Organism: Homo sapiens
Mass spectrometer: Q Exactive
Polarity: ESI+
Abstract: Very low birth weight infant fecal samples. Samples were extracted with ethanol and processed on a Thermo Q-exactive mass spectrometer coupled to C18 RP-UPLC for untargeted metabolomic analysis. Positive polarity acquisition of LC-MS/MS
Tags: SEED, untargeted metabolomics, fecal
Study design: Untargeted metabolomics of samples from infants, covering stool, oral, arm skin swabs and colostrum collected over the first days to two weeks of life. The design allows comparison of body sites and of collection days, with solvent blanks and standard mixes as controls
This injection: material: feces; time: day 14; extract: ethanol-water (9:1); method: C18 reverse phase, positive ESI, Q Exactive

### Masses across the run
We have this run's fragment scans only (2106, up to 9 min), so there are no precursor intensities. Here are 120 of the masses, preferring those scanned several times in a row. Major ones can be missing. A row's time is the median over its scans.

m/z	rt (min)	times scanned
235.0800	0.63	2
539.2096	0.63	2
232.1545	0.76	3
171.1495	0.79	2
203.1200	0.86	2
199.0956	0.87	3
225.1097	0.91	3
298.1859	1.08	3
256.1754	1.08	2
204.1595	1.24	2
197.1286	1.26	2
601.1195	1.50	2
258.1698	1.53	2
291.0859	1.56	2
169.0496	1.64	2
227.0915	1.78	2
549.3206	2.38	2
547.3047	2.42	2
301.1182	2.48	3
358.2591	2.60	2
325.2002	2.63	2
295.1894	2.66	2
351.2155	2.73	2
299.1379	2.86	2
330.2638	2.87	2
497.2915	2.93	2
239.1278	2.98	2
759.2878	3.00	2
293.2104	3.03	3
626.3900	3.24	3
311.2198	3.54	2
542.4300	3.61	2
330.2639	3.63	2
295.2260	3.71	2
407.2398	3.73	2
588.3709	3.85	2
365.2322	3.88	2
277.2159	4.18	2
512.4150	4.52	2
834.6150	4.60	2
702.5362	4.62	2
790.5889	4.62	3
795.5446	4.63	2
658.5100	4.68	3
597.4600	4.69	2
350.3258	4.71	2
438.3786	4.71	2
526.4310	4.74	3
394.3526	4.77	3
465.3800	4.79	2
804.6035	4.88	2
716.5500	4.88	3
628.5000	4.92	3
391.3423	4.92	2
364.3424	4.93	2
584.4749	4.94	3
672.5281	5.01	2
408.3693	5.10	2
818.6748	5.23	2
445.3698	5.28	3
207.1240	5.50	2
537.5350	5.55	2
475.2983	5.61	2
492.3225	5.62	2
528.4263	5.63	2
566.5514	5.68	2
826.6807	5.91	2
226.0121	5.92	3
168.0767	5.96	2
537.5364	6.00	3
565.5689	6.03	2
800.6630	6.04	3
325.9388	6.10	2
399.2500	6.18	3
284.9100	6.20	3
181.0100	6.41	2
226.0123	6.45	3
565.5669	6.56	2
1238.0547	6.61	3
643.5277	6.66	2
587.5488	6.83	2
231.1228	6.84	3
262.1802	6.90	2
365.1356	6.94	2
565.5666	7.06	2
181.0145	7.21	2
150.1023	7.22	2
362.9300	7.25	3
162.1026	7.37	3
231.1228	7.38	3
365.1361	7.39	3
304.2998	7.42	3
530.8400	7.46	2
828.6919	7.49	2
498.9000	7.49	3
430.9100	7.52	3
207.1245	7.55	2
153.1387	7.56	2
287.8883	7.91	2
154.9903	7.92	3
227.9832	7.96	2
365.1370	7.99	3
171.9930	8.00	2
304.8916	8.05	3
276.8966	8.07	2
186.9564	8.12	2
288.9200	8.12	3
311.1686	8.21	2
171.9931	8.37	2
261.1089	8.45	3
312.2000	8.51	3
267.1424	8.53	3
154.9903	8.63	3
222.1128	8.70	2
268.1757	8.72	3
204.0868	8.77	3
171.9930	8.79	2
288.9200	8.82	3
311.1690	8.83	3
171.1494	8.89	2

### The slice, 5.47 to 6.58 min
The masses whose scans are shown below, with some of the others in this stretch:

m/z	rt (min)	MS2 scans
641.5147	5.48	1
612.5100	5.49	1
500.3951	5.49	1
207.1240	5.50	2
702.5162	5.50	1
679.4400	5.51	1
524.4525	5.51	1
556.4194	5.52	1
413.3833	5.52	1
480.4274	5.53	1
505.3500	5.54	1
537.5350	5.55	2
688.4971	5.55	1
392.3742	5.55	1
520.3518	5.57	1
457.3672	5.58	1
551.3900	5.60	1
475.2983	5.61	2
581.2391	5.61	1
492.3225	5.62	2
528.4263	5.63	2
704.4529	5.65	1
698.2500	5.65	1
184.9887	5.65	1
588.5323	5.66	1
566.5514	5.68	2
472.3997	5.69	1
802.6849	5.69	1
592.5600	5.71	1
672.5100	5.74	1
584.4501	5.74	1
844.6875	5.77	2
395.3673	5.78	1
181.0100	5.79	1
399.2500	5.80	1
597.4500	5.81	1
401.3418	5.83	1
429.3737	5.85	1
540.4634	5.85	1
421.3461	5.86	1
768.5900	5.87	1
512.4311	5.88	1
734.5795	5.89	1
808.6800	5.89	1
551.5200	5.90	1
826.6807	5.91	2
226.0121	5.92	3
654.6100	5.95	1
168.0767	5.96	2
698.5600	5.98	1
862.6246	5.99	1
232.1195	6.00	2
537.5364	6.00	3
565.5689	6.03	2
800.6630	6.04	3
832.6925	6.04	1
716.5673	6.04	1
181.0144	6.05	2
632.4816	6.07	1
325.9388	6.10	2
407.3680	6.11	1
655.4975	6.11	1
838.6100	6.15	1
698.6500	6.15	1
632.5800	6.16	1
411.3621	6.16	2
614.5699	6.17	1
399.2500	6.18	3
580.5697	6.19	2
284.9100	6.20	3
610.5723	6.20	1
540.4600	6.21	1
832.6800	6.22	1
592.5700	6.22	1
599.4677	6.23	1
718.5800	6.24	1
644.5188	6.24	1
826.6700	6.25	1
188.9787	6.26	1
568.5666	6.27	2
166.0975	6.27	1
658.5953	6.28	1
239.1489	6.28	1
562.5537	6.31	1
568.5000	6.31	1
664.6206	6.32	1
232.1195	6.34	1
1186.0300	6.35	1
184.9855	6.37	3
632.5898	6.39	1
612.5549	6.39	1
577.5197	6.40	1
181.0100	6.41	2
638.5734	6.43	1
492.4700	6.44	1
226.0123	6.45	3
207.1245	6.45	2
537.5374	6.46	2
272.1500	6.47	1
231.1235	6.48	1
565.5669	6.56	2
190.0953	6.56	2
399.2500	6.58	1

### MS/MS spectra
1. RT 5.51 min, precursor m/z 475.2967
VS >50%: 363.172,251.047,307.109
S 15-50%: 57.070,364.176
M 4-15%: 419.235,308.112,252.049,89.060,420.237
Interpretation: Ion C28H44O4P+, likely [M+H]+ of C28H43O4P; structure open. Likely class: Organic phosphoric acids and derivatives.
Peaks:
- m/z 57.070 C4H9+
- m/z 251.047 C12H12O4P+
- m/z 307.109 C16H20O4P+ (C12H24 lost)
- m/z 363.172 C20H28O4P+ (C8H16 lost)
- m/z 419.235 C24H36O4P+ (C4H8 lost)

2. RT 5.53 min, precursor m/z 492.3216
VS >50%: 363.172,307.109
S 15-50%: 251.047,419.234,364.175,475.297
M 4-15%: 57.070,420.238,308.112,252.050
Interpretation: Appears at about the same time as scan 1, and together they fit one molecule, C28H43O4P, as [M+H]+ there and [M+NH4]+ here. [M+NH4]+ of C28H43O4P; best candidate, uncertain: bis(2,4-ditert-butylphenyl) hydrogen phosphate, CC(C)(C)c1ccc(OP(=O)(O)Oc2ccc(C(C)(C)C)cc2C(C)(C)C)c(C(C)(C)C)c1. Likely class: Organic phosphoric acids and derivatives.
Candidates for C28H43O4P [M+NH4]+, with the chance of each:
- bis(2,4-ditert-butylphenyl) hydrogen phosphate, CC(C)(C)c1ccc(OP(=O)(O)Oc2ccc(C(C)(C)C)cc2C(C)(C)C)c(C(C)(C)C)c1 0.63
- bis(2,6-ditert-butylphenyl) hydrogen phosphate, CC(C)(C)c1cccc(C(C)(C)C)c1OP(=O)(O)Oc1c(C(C)(C)C)cccc1C(C)(C)C 0.04
- bis(3,5-ditert-butylphenyl) hydrogen phosphate, CC(C)(C)c1cc(OP(=O)(O)Oc2cc(C(C)(C)C)cc(C(C)(C)C)c2)cc(C(C)(C)C)c1 0.03
- other 0.30
Peaks:
- m/z 57.070 C4H9+
- m/z 251.047 C12H12O4P+
- m/z 307.109 C16H20O4P+ (C12H27N lost)
- m/z 363.172 C20H28O4P+ (C8H19N lost)
- m/z 419.234 C24H36O4P+ (C4H11N lost)
- m/z 475.297 C28H44O4P+ (NH3 lost)

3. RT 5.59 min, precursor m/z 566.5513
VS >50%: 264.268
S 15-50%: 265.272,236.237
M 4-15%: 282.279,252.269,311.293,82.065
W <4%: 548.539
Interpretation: The fragments point to ceramide: Cer 18:1;O2/18:0, C36H71NO3, [M+H]+.
Peaks:
- m/z 82.065 C5H8N+
- m/z 236.237 C16H30N+
- m/z 252.269 C17H34N+
- m/z 264.268 C18H34N+
- m/z 282.279 C18H36NO+
- m/z 311.293 C20H39O2+

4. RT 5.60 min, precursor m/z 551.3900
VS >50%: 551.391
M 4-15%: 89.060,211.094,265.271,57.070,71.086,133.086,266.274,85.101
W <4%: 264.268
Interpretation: Best ion formula, uncertain: C30H56NaO7+.
Peaks:
- m/z 57.070 C4H9+
- m/z 71.086 C5H11+
- m/z 85.101 C6H13+
- m/z 211.094 C9H16NaO4+
- m/z 551.391 precursor

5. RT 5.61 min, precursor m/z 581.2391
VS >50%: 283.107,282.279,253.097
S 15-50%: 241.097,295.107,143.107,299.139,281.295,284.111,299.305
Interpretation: No confident formula. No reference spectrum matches.

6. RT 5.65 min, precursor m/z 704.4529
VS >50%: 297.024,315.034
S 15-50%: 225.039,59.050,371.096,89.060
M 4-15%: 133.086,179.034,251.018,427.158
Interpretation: By mass alone: 89.060 C4H9O2+, 59.050 C3H7O+. Commonly read as 89.060 (polyethylene glycol unit), though other structures fit. Formula candidates: C36H67NO10P+ 0.11. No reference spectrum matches.

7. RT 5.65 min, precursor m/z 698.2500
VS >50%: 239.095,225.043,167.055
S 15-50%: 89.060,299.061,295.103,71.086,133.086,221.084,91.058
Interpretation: Likely siloxane background ion.

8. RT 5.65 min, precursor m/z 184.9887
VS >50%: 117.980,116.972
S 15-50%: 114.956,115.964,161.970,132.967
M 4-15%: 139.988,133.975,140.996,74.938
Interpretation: Likely inorganic or metal-containing ion.

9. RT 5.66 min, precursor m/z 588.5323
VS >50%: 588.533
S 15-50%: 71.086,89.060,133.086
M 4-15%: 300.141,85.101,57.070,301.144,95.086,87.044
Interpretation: Appears at about the same time as scan 3, and the two masses fit one molecule, C36H71NO3, as [M+H]+ there and [M+Na]+ here. Tentatively the lipid Cer 36:1;O2 (C36H71NO3, [M+Na]+). This ion alone may not settle the call.
Peaks:
- m/z 57.070 C4H9+
- m/z 71.086 C5H11+
- m/z 85.101 C6H13+
- m/z 87.044 C4H7O2+
- m/z 95.086 C7H11+
- m/z 588.533 precursor

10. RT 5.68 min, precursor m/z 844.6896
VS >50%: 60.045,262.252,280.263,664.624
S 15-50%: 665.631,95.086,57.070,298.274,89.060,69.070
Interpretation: Tentatively the lipid HexCer 42:1;O4 (C48H93NO10, [M+H]+).
Peaks:
- m/z 57.070 C4H9+
- m/z 60.045 C2H6NO+
- m/z 69.070 C5H9+
- m/z 95.086 C7H11+
- m/z 262.252 C18H32N+
- m/z 280.263 C18H34NO+
- m/z 298.274 C18H36NO2+
- m/z 664.624 C42H82NO4+ (C6H12O6 lost)

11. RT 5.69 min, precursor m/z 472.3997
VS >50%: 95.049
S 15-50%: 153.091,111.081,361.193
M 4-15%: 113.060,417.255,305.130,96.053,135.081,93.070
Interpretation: Ion C27H54NO5+, likely [M+NH4]+ of C27H50O5; structure open. A better scan would help confirm this.
Peaks:
- m/z 93.070 C7H9+
- m/z 95.049 C6H7O+
- m/z 111.081 C7H11O+
- m/z 113.060 C6H9O2+
- m/z 135.081 C9H11O+
- m/z 153.091 C9H13O2+

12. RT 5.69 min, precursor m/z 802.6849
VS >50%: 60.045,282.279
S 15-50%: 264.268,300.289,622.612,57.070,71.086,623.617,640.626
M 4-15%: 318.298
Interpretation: By mass alone: 71.086 C5H11+, 60.045 C2H6NO+, 57.070 C4H9+. No confident formula. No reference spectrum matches.

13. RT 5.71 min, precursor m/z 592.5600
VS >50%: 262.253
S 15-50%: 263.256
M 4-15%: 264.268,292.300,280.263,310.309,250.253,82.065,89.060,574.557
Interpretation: By mass alone: 89.060 C4H9O2+, 82.065 C5H8N+. No confident formula. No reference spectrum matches.

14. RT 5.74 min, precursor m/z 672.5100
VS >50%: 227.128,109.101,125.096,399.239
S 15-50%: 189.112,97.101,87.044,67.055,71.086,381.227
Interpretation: By mass alone: 109.101 C8H13+, 97.101 C7H13+, 87.044 C4H7O2+, 71.086 C5H11+, 67.055 C5H7+. No confident formula. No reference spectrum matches.

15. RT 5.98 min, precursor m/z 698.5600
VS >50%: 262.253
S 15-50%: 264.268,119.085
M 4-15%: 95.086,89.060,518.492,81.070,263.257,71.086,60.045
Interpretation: Fragments are those of a hexosylceramide. Mass fits HexCer 34:2;O2, C40H75NO8, as [M+H]+.
Peaks:
- m/z 60.045 C2H6NO+
- m/z 71.086 C5H11+
- m/z 81.070 C6H9+
- m/z 95.086 C7H11+
- m/z 119.085 C9H11+
- m/z 262.253 C18H32N+
- m/z 264.268 C18H34N+
- m/z 518.492 C34H64NO2+ (C6H12O6 lost)

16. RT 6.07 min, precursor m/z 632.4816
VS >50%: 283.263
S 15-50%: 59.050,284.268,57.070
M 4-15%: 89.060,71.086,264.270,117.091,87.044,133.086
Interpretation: By mass alone: 117.091 C6H13O2+, 89.060 C4H9O2+, 87.044 C4H7O2+, 71.086 C5H11+, 59.050 C3H7O+, 57.070 C4H9+. Formula candidates: C33H66N3O8+ 0.09. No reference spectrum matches.

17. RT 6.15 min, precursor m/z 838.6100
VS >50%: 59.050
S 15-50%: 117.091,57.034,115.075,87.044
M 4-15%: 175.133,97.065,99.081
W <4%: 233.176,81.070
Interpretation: By mass alone: 87.044 C4H7O2+, 59.050 C3H7O+, 57.034 C3H5O+. No confident formula. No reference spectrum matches.

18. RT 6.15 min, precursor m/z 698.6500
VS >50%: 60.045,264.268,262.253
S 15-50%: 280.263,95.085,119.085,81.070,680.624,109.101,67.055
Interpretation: By mass alone: 119.085 C9H11+, 109.101 C8H13+, 95.085 C7H11+, 81.070 C6H9+, 67.055 C5H7+, 60.045 C2H6NO+. No confident formula. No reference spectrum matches.

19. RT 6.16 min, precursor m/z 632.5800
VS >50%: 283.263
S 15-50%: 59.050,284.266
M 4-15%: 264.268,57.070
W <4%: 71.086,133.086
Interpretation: Best ion formula, uncertain: C37H78NO6+.
Candidates for C37H74O6 [M+NH4]+, with the chance of each:
- CCCCCCCCCCCCCCCC(=O)OCCOCCOCCOCCOCCCCCCCCCCCCC 0.27
- other 0.73
Peaks:
- m/z 57.070 C4H9+
- m/z 59.050 C3H7O+
- m/z 264.268 C18H34N+
- m/z 283.263 C18H35O2+

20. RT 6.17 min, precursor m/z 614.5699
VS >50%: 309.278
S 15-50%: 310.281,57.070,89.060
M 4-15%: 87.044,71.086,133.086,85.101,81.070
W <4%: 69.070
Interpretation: Best ion formula, uncertain: C37H76NO5+.
Peaks:
- m/z 57.070 C4H9+
- m/z 71.086 C5H11+
- m/z 81.070 C6H9+
- m/z 85.101 C6H13+
- m/z 87.044 C4H7O2+
- m/z 309.278 C20H37O2+

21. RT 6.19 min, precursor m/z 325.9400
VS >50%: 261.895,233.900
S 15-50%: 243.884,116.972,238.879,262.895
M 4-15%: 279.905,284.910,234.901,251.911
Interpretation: Likely inorganic or metal-containing ion.

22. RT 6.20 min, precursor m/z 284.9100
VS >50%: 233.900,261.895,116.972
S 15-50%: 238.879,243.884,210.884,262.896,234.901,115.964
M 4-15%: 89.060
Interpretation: Likely inorganic or metal-containing ion.

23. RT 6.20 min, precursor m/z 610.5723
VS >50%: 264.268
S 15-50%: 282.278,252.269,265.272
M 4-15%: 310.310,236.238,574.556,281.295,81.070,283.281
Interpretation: Best ion formula, uncertain: C38H76NO4+. A better scan would help confirm this.
Peaks:
- m/z 81.070 C6H9+
- m/z 236.238 C16H30N+
- m/z 252.269 C17H34N+
- m/z 264.268 C18H34N+
- m/z 282.278 C18H36NO+
- m/z 310.310 C20H40NO+
- m/z 574.556 C38H72NO2+ (2 H2O lost)

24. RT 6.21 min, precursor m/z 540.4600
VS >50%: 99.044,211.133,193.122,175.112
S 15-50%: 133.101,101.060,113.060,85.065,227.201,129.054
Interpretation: Best ion formula, uncertain: C32H62NO5+.
Peaks:
- m/z 85.065 C5H9O+
- m/z 99.044 C5H7O2+
- m/z 101.060 C5H9O2+
- m/z 113.060 C6H9O2+
- m/z 129.054 C6H9O3+
- m/z 133.101 C10H13+
- m/z 175.112 C12H15O+
- m/z 193.122 C12H17O2+
- m/z 211.133 C12H19O3+
- m/z 227.201 C14H27O2+

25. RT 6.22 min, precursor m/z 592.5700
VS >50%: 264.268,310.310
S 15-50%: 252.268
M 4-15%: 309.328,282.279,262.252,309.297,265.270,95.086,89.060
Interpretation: Ion C38H74NO3+, likely [M+H]+ of C38H73NO3; structure open. Likely class: Sphingolipids.
Peaks:
- m/z 95.086 C7H11+
- m/z 252.268 C17H34N+
- m/z 262.252 C18H32N+
- m/z 264.268 C18H34N+
- m/z 282.279 C18H36NO+
- m/z 310.310 C20H40NO+

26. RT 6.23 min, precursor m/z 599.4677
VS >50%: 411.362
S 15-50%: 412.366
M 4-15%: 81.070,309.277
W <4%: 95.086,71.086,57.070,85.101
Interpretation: Ion C38H63O5+, likely [M+H]+ of C38H62O5; structure open. Likely class: Steroids and steroid derivatives.
Candidates for C38H62O5 [M+H]+, with the chance of each:
- CCC(CCC(C)C1CCC2C3C(=O)C=C4CC(OC(=O)CCCCCCCC(=O)O)CCC4(C)C3CCC12C)C(C)C (in silico) 0.13
- CCCCCCCCCCCCC=CC12C(=O)OC3(C)OC4(C)OC(=O)C(=CC1CCCCCCCCCCCC)C4C32 0.06
- other 0.81
Peaks:
- m/z 81.070 C6H9+
- m/z 309.277 C20H37O2+
- m/z 411.362 C29H47O+ (C9H16O4 lost)

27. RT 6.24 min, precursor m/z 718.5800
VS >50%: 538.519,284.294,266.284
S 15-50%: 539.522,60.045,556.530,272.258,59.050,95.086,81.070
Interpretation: Tentatively the lipid HexCer 34:0;O3 (C40H79NO9, [M+H]+).
Peaks:
- m/z 59.050 C3H7O+
- m/z 60.045 C2H6NO+
- m/z 81.070 C6H9+
- m/z 95.086 C7H11+
- m/z 266.284 C18H36N+
- m/z 272.258 C16H34NO2+
- m/z 284.294 C18H38NO+
- m/z 538.519 C34H68NO3+ (C6H12O6 lost)
- m/z 556.530 C34H70NO4+ (C6H10O5 lost)

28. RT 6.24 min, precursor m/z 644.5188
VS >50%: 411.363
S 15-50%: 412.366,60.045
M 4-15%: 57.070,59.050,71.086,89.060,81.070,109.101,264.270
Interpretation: By mass alone: 109.101 C8H13+, 89.060 C4H9O2+, 81.070 C6H9+, 71.086 C5H11+, 60.045 C2H6NO+, 59.050 C3H7O+, 57.070 C4H9+. No confident formula. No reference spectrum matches.

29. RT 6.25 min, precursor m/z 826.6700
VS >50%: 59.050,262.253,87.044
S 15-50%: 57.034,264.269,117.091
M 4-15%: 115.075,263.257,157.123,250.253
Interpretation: Ion C48H92NO9+, likely [M+H]+ of C48H91NO9; structure open. A better scan would help confirm this.
Peaks:
- m/z 57.034 C3H5O+
- m/z 59.050 C3H7O+
- m/z 87.044 C4H7O2+
- m/z 115.075 C6H11O2+
- m/z 117.091 C6H13O2+
- m/z 157.123 C9H17O2+
- m/z 250.253 C17H32N+
- m/z 262.253 C18H32N+
- m/z 264.269 C18H34N+

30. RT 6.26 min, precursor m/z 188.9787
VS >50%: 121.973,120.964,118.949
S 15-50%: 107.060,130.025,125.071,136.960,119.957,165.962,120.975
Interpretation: Likely inorganic or metal-containing ion. A better scan would help confirm this.

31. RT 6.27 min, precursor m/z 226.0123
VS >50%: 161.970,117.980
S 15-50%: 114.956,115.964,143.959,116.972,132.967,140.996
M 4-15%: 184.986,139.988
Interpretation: Likely inorganic or metal-containing ion.

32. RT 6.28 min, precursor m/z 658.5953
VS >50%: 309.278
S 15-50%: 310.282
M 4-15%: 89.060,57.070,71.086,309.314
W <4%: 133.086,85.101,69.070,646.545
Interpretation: By mass alone: 89.060 C4H9O2+, 57.070 C4H9+. Formula candidates: C39H80NO6+ 0.35. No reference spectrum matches.

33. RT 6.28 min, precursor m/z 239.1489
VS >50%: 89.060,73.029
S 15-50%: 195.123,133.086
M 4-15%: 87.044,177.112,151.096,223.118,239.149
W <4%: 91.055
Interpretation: Likely pentaethylene glycol, OCCOCCOCCOCCOCCO (C10H22O6, [M+H]+). Likely class: Organooxygen compounds.
Candidates for C10H22O6 [M+H]+, with the chance of each:
- pentaethylene glycol, OCCOCCOCCOCCOCCO 0.87
- other 0.13
Peaks:
- m/z 73.029 C3H5O2+
- m/z 87.044 C4H7O2+
- m/z 89.060 C4H9O2+ (C6H14O4 lost)
- m/z 133.086 C6H13O3+ (C4H10O3 lost)
- m/z 151.096 C6H15O4+ (C4H8O2 lost)
- m/z 177.112 C8H17O4+ (C2H6O2 lost)
- m/z 195.123 C8H19O5+ (C2H4O lost)
- m/z 223.118 C9H19O6+ (CH4 lost)
- m/z 239.149 precursor

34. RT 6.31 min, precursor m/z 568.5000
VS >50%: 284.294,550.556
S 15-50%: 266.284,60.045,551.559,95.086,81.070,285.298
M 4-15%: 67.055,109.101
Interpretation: By mass alone: 109.101 C8H13+, 95.086 C7H11+, 81.070 C6H9+, 67.055 C5H7+, 60.045 C2H6NO+. No confident formula. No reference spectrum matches.

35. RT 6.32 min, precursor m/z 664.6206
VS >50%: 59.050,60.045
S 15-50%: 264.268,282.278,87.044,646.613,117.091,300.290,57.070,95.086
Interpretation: The ion is C42H82NO4+. Likely class: Sphingolipids.
Peaks:
- m/z 57.070 C4H9+
- m/z 59.050 C3H7O+
- m/z 60.045 C2H6NO+
- m/z 87.044 C4H7O2+
- m/z 95.086 C7H11+
- m/z 117.091 C6H13O2+
- m/z 264.268 C18H34N+
- m/z 282.278 C18H36NO+
- m/z 300.290 C18H38NO2+
- m/z 646.613 C42H80NO3+ (H2O lost)

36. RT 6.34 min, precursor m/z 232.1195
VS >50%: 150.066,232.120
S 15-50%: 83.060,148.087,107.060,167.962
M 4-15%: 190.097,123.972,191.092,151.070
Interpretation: Ion C11H14N5O+, likely [M+H]+ of C11H13N5O; structure open.
Peaks:
- m/z 83.060 C4H7N2+ (C7H7N3O lost)
- m/z 107.060 C6H7N2+ (C5H7N3O lost)
- m/z 148.087 C8H10N3+ (C3H4N2O lost)
- m/z 150.066 C7H8N3O+ (C4H6N2 lost)
- m/z 190.097 C10H12N3O+ (CH2N2 lost)
- m/z 191.092 C9H11N4O+ (C2H3N lost)
- m/z 232.120 precursor

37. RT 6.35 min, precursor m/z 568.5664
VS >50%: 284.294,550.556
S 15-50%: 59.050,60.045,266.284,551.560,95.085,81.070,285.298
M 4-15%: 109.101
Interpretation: Probably Cer 36:0;O2, C36H73NO3, as [M+H]+.
Peaks:
- m/z 59.050 C3H7O+
- m/z 60.045 C2H6NO+
- m/z 81.070 C6H9+
- m/z 95.085 C7H11+
- m/z 109.101 C8H13+
- m/z 266.284 C18H36N+
- m/z 284.294 C18H38NO+
- m/z 550.556 C36H72NO2+ (H2O lost)

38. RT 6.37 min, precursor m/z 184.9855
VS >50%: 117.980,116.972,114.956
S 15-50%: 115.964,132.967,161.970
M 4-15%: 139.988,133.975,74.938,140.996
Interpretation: Likely inorganic or metal-containing ion.

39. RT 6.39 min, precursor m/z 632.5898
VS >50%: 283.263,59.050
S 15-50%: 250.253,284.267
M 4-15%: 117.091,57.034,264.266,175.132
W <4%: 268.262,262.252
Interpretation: By mass alone: 59.050 C3H7O+, 57.034 C3H5O+. No confident formula. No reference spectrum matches.

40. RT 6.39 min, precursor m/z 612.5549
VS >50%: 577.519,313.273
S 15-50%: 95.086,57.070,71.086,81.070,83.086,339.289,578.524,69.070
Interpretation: Best ion formula, uncertain: C37H74NO5+. A better scan would help confirm this.
Peaks:
- m/z 57.070 C4H9+
- m/z 69.070 C5H9+
- m/z 71.086 C5H11+
- m/z 81.070 C6H9+
- m/z 83.086 C6H11+
- m/z 95.086 C7H11+
- m/z 313.273 C19H37O3+
- m/z 339.289 C21H39O3+
- m/z 577.519 C37H69O4+ (H2O + NH3 lost)

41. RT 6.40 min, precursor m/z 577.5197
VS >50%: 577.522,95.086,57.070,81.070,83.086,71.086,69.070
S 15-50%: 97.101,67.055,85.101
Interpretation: The ion is C37H69O4+. Likely class: Glycerolipids.
Peaks:
- m/z 57.070 C4H9+
- m/z 67.055 C5H7+
- m/z 69.070 C5H9+
- m/z 71.086 C5H11+
- m/z 81.070 C6H9+
- m/z 83.086 C6H11+
- m/z 85.101 C6H13+
- m/z 95.086 C7H11+
- m/z 97.101 C7H13+
- m/z 577.522 precursor

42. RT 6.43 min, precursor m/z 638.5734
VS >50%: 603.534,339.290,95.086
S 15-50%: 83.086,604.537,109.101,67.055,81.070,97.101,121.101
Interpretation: Lipid: DG 18:1_18:1 (C39H72O5, [M+NH4]+).
Peaks:
- m/z 67.055 C5H7+
- m/z 81.070 C6H9+
- m/z 83.086 C6H11+
- m/z 95.086 C7H11+
- m/z 97.101 C7H13+
- m/z 109.101 C8H13+
- m/z 121.101 C9H13+
- m/z 339.290 C21H39O3+
- m/z 603.534 C39H71O4+ (H2O + NH3 lost)

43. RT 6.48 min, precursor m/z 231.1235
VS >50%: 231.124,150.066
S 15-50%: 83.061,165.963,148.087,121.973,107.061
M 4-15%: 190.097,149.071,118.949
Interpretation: Ion C12H15N4O+, likely [M+H]+ of C12H14N4O; structure open. A better scan would help confirm this.
Peaks:
- m/z 83.061 C4H7N2+ (C8H8N2O lost)
- m/z 107.061 C6H7N2+ (C6H8N2O lost)
- m/z 148.087 C8H10N3+ (C4H5NO lost)
- m/z 149.071 C8H9N2O+ (C4H6N2 lost)
- m/z 150.066 C7H8N3O+ (C5H7N lost)
- m/z 190.097 C10H12N3O+ (C2H3N lost)
- m/z 231.124 precursor

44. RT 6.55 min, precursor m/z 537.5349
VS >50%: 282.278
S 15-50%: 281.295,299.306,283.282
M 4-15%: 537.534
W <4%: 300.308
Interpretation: Tentatively N-[2-(hexadecanoylamino)ethyl]hexadecanamide, CCCCCCCCCCCCCCCC(=O)NCCNC(=O)CCCCCCCCCCCCCCC or a related isomer (C34H68N2O2, [M+H]+). Likely class: Fatty Acyls.
Peaks:
- m/z 281.295 C18H37N2+
- m/z 282.278 C18H36NO+
- m/z 299.306 C18H39N2O+
- m/z 537.534 precursor

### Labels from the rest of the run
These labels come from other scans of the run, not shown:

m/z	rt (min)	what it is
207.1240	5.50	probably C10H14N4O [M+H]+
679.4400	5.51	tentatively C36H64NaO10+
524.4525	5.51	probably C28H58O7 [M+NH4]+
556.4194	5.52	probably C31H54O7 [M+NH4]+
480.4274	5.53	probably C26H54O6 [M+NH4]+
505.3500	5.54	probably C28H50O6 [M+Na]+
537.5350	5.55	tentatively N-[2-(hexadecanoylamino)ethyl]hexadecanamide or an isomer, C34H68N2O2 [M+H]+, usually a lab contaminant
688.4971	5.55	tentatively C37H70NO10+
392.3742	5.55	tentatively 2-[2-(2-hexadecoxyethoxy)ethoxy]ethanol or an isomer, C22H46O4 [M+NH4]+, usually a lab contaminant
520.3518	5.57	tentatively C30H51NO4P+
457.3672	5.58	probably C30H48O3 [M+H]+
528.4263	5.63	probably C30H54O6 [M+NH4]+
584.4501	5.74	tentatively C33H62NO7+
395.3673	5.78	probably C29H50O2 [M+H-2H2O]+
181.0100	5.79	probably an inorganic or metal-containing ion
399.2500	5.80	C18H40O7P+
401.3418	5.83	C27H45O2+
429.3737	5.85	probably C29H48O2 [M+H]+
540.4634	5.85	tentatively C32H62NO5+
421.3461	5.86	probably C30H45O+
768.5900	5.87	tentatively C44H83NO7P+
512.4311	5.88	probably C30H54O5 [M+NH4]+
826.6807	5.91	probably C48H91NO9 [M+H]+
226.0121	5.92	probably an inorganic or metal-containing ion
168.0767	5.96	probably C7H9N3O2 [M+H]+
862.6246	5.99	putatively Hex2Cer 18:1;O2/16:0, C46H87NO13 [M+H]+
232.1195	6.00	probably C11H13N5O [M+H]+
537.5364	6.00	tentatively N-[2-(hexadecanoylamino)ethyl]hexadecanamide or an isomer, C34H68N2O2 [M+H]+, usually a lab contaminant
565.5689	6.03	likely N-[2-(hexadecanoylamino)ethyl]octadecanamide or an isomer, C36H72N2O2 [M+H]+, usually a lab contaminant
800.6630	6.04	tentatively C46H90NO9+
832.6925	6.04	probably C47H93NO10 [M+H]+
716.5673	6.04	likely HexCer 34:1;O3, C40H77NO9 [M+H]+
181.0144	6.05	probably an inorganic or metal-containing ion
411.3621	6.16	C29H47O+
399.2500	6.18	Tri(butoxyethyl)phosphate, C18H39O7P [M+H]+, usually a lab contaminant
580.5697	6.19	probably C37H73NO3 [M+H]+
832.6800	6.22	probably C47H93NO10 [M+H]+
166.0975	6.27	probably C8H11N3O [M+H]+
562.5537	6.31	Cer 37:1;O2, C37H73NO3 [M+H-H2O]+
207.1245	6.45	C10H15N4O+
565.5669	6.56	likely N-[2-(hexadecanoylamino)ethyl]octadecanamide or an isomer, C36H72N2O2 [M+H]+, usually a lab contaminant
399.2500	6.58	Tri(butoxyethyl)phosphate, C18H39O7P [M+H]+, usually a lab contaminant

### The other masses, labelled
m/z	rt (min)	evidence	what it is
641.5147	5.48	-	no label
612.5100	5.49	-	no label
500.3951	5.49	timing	probably [M+NH4]+ of the molecule that gives 505.3500 (C28H50O6)
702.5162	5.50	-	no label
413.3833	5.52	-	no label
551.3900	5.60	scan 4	tentatively C30H56NaO7+
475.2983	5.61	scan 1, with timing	probably [M+H]+ of the molecule that gives 492.3225 (C28H43O4P), usually a lab contaminant
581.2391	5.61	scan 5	no label
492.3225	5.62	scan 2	tentatively bis(2,4-ditert-butylphenyl) hydrogen phosphate, C28H43O4P [M+NH4]+, usually a lab contaminant
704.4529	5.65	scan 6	no label
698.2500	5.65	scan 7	probably a siloxane background ion
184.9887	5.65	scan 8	probably an inorganic or metal-containing ion
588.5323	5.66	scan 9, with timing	probably [M+Na]+ of the molecule that gives 566.5514 (Cer 18:1;O2/18:0)
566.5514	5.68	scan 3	Cer 18:1;O2/18:0, C36H71NO3 [M+H]+
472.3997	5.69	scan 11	probably C27H50O5 [M+NH4]+
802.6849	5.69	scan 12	no label
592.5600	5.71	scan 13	no label
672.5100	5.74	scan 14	no label
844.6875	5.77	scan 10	tentatively HexCer 42:1;O4, C48H93NO10 [M+H]+
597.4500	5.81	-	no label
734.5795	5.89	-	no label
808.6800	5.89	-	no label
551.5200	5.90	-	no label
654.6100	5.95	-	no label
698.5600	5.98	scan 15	HexCer 34:2;O2, C40H75NO8 [M+H]+
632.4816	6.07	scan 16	no label
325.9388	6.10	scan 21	probably an inorganic or metal-containing ion
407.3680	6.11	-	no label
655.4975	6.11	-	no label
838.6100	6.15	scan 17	no label
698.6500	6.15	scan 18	no label
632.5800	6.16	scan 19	tentatively C37H78NO6+
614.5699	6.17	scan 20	tentatively C37H76NO5+
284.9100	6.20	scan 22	probably an inorganic or metal-containing ion
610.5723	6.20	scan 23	tentatively C38H76NO4+
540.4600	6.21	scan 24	tentatively C32H62NO5+
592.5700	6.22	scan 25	probably C38H73NO3 [M+H]+
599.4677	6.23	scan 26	probably C38H62O5 [M+H]+
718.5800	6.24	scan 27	tentatively HexCer 34:0;O3, C40H79NO9 [M+H]+
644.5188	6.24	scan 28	no label
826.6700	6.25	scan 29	probably C48H91NO9 [M+H]+
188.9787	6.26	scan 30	probably an inorganic or metal-containing ion
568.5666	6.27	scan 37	likely Cer 36:0;O2, C36H73NO3 [M+H]+
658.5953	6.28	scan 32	no label
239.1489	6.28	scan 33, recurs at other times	likely pentaethylene glycol, C10H22O6 [M+H]+, usually a lab contaminant (perhaps background, or a peak's tail)
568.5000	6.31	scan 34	no label
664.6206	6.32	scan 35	C42H82NO4+
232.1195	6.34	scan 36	probably C11H13N5O [M+H]+
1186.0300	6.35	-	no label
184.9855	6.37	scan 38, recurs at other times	probably an inorganic or metal-containing ion (perhaps background, or a peak's tail)
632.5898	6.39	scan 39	no label
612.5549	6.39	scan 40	tentatively C37H74NO5+
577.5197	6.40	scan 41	C37H69O4+
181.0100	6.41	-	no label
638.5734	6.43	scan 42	DG 18:1_18:1, C39H72O5 [M+NH4]+
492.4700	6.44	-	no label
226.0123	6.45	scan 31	probably an inorganic or metal-containing ion
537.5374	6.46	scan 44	tentatively N-[2-(hexadecanoylamino)ethyl]hexadecanamide or an isomer, C34H68N2O2 [M+H]+, usually a lab contaminant
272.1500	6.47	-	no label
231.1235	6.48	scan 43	probably C12H14N4O [M+H]+
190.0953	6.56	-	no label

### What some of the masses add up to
- At 5.54 min, 2 masses probably come from one molecule, C28H50O6: 505.3500 [M+Na]+ and 500.3951 [M+NH4]+.
- At 5.62 min, 2 masses probably come from one molecule, tentatively bis(2,4-ditert-butylphenyl) hydrogen phosphate (C28H43O4P), usually a lab contaminant: 492.3225 [M+NH4]+ and 475.2983 [M+H]+.
- At 5.68 min, 2 masses probably come from one molecule, Cer 18:1;O2/18:0 (C36H71NO3): 566.5514 [M+H]+ and 588.5323 [M+Na]+.